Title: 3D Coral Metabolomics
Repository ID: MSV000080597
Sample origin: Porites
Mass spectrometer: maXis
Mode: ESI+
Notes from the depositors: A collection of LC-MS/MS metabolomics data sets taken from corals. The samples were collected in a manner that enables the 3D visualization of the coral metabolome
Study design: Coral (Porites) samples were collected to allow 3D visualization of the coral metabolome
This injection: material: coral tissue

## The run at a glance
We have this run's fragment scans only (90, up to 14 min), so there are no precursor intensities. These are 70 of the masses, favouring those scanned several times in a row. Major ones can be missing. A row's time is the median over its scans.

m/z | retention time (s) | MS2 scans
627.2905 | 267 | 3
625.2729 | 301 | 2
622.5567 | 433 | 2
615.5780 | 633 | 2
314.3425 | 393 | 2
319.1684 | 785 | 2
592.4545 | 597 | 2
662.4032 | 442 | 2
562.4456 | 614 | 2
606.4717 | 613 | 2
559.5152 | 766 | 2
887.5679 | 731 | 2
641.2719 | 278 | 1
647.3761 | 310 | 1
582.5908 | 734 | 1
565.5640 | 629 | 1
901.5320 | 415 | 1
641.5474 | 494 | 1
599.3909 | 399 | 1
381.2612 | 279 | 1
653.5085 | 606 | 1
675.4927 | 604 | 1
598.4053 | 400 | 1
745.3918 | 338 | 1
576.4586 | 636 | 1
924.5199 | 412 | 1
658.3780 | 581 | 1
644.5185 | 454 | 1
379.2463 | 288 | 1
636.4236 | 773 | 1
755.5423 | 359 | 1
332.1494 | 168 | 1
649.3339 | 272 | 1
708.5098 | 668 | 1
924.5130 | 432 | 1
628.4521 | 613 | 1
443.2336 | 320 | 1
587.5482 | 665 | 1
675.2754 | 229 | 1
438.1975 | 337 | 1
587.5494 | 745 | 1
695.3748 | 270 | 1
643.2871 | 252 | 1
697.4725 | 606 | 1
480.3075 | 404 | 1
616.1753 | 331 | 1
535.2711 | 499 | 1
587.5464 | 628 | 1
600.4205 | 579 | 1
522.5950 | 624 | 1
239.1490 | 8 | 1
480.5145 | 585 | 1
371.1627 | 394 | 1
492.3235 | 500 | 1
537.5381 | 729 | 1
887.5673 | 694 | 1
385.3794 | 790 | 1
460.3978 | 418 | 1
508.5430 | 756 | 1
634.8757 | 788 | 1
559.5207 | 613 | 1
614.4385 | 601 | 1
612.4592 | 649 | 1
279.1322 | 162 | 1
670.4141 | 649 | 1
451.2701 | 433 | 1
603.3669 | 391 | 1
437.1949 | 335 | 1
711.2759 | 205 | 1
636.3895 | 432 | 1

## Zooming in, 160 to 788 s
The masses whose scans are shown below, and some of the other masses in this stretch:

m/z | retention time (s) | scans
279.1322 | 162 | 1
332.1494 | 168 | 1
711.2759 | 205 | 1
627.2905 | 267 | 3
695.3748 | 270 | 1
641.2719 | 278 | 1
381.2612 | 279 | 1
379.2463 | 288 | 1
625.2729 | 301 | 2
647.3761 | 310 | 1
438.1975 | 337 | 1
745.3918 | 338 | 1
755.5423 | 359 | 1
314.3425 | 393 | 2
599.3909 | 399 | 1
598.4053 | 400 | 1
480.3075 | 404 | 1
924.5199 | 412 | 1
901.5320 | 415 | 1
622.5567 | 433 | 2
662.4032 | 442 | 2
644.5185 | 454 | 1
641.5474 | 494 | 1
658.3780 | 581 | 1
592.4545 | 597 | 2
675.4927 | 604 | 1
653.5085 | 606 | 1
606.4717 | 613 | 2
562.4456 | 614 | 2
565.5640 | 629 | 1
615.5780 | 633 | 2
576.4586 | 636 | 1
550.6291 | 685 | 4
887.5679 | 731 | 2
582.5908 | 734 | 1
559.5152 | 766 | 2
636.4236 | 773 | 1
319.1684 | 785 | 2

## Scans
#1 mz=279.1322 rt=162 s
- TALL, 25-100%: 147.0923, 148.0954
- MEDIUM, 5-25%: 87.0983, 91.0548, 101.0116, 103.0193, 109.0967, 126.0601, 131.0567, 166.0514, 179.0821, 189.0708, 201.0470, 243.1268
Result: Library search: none. Formula candidates: C14H19N2O4+ 0.39. Fragments with one fitting formula: 91.0548 C7H7+.

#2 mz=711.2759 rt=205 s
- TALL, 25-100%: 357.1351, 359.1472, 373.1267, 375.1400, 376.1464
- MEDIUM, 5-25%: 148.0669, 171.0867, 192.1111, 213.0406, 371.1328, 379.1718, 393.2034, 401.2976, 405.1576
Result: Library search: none. Formula: undetermined. Fragments with one fitting formula: 171.0867 C6H11N4O2+.

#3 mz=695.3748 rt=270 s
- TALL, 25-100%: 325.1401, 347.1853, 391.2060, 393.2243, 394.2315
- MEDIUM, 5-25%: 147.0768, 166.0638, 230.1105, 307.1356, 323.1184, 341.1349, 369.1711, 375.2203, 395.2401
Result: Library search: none. Formula: undetermined.

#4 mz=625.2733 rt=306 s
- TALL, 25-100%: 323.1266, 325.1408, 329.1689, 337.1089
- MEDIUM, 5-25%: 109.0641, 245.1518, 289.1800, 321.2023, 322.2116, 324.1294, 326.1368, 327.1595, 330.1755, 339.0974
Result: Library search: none. Formula: undetermined.

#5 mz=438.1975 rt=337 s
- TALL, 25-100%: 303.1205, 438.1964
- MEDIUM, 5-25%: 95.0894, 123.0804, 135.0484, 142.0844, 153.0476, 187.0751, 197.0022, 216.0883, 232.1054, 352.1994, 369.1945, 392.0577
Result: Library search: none. Formula: undetermined. Losses from the precursor: C3H2O3 to 352.1994.

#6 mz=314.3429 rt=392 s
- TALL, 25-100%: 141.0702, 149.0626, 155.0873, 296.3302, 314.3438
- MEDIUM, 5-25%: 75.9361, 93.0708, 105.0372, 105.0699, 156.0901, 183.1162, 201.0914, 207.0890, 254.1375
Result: Ion formula probably C20H44NO+. A better scan would help confirm this. Much of the strong signal is not assigned to this ion.

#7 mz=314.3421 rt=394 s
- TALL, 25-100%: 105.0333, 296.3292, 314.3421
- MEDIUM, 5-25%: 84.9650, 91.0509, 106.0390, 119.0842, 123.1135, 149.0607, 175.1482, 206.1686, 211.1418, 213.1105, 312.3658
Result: Ion formula probably C20H44NO+. Much of the strong signal is not assigned to this ion.

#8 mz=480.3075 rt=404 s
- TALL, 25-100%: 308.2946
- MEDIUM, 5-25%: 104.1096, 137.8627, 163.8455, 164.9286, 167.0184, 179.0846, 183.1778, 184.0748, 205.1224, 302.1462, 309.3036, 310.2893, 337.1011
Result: C23H47NO7P+; most likely C23H46NO7P as [M+H]+. No structure assigned.
Fragment ions: 205.1224 C13H17O2+; 308.2946 C20H38NO+
Possible structures for C23H46NO7P [M+H]+ (probability): 0.59 GP-NAE 18:1, CCCCCCCCC=CCCCCCCCC(=O)NCCOP(=O)(O)OCC(O)CO; 0.04 CCCCCCCCC=CCCCCCCCC(=O)C(CN)OP(=O)(O)OCC(O)CO; 0.37 other

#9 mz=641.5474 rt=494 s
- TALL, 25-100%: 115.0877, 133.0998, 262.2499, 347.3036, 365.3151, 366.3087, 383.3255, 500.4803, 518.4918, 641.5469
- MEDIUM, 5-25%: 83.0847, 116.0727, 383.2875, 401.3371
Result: Ion formula probably C37H73N2O6+. The call may need more than this one scan.
Fragment ions: 83.0847 C6H11+; 115.0877 C5H11N2O+; 365.3151 C22H41N2O2+; 383.2875 C21H39N2O4+; 383.3255 C22H43N2O3+; 401.3371 C22H45N2O4+; 500.4803 C34H62NO+; 518.4918 C34H64NO2+; 641.5469 C37H73N2O6+ precursor

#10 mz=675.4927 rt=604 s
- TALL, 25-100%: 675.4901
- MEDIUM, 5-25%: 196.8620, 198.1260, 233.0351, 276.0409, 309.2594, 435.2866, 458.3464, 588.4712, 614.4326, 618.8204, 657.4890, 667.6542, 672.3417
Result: Ion formula probably C37H68N2NaO7+. Another ion of the same compound would help confirm this.

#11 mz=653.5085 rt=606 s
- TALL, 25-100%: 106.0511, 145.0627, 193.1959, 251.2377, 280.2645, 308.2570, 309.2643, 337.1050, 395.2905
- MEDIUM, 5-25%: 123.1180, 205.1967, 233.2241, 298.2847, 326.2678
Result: C37H69N2O7+; most likely C37H68N2O7 as [M+H]+. No structure assigned. Likely class: Carboxylic acids and derivatives.
Fragment ions: 106.0511 C3H8NO3+; 123.1180 C9H15+; 193.1959 C14H25+; 205.1967 C15H25+; 233.2241 C12H29N2O2+; 251.2377 C17H31O+; 280.2645 C18H34NO+; 308.2570 C19H34NO2+; 326.2678 C19H36NO3+; 395.2905 C22H39N2O4+
Possible structures for C37H68N2O7 [M+H]+ (probability): 0.29 CCCCCC=CCCCCCCCC(=O)OC(CCCCCCCC)CCCCCCCC(=O)NCC(=O)NC(CO)C(=O)O; 0.19 CC(C)CCCCCCCC=CCCC(=O)OC(CCCCCCCCCCCC(C)C)CC(=O)NCC(=O)NC(CO)C(=O)O; 0.06 CCCCCCCC=CCCCCCCCC(=O)OC(CCCCCCC)CCCCCCC(=O)NCC(=O)NC(CO)C(=O)O; 0.04 CCCCCCCCC=CCCCCCCCCCCCC(=O)OC(CCC)CCCCCC(=O)NCC(=O)NC(CO)C(=O)O; 0.42 other

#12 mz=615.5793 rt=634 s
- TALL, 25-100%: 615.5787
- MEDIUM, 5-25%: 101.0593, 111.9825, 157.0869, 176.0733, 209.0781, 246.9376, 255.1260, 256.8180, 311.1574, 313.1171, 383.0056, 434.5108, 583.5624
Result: Ion formula probably C38H76N2NaO2+. Another ion of the same compound would help confirm this.

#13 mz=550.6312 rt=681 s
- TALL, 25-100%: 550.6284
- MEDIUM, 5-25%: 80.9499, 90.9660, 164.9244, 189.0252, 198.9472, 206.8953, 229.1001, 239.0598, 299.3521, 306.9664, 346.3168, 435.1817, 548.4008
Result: Ion formula probably C38H80N+. A better scan would help confirm this. Much of the strong signal is not assigned to this ion.

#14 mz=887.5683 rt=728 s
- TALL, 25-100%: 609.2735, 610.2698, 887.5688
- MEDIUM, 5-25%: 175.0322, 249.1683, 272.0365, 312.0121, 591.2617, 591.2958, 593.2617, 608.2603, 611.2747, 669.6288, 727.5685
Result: Ion formula probably C55H75N4O6+.
Fragment ions: 591.2617 C35H35N4O5+; 591.2958 C36H39N4O4+; 593.2617 C36H37N2O6+; 609.2735 C35H37N4O6+; 887.5688 C55H75N4O6+ precursor
Possible structures for C55H74N4O6 [M+H]+ (probability): 0.18 Bacteriochlorophyll B, CC=C1c2cc3[nH]c4c(c3C)C(=O)C(C(=O)OC)c4c3nc(cc4[nH]c(cc(n2)C1C)c(C(C)=O)c4C)C(C)C3CCC(=O)OCC=C(C)CCCC(C)CCCC(C)CCCC(C)C; 0.04 C=Cc1c2[nH]c(c1C)C=C1NC(=C3c4[nH]c(c(C)c4C(=O)C3C(=O)OC)C=c3[nH]c(c(C=O)c3CC)=C2)C(CCC(=O)OCC=C(C)CCCC(C)CCCC(C)CCCC(C)C)C1C; 0.78 other

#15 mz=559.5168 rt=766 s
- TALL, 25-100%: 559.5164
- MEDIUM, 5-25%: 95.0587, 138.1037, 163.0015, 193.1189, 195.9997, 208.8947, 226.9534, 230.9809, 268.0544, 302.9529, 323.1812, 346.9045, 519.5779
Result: Ion formula probably C34H68N2NaO2+. Another ion of the same compound would help confirm this. Much of the strong signal is not assigned to this ion.

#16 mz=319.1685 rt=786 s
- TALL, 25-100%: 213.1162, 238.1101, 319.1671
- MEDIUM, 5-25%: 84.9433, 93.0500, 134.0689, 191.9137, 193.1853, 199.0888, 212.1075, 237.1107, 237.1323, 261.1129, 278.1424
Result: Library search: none. Formula: undetermined.

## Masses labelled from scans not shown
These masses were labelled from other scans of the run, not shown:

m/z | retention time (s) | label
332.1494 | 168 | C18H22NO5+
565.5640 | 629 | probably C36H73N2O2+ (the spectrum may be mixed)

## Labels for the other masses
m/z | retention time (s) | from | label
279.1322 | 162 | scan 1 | no label
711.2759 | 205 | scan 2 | no label
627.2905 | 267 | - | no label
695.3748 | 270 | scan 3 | no label
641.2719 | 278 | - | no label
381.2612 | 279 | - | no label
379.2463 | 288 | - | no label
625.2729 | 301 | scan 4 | no label
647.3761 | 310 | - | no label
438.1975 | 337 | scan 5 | no label
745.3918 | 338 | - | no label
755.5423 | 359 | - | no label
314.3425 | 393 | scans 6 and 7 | tentatively C20H44NO+ (the spectrum may be mixed)
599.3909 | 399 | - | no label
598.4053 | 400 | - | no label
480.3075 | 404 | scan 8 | probably C23H46NO7P [M+H]+
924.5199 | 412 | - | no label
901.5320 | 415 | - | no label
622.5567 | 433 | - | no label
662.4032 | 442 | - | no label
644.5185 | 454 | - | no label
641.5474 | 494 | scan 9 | tentatively C37H73N2O6+
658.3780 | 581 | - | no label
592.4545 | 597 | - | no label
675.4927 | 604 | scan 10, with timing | probably [M+Na]+ of the molecule that gives 653.5085 (C37H68N2O7)
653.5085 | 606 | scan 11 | probably C37H68N2O7 [M+H]+
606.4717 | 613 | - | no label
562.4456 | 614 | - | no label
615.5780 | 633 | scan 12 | tentatively C38H76N2NaO2+
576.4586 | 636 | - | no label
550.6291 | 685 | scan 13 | tentatively C38H80N+ (the spectrum may be mixed)
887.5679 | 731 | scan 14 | tentatively C55H75N4O6+
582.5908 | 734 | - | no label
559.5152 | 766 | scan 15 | tentatively C34H68N2NaO2+ (the spectrum may be mixed)
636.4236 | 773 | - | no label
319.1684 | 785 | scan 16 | no label

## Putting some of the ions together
- At 606 s, 2 masses probably come from one molecule, C37H68N2O7: 653.5085 [M+H]+ and 675.4927 [M+Na]+.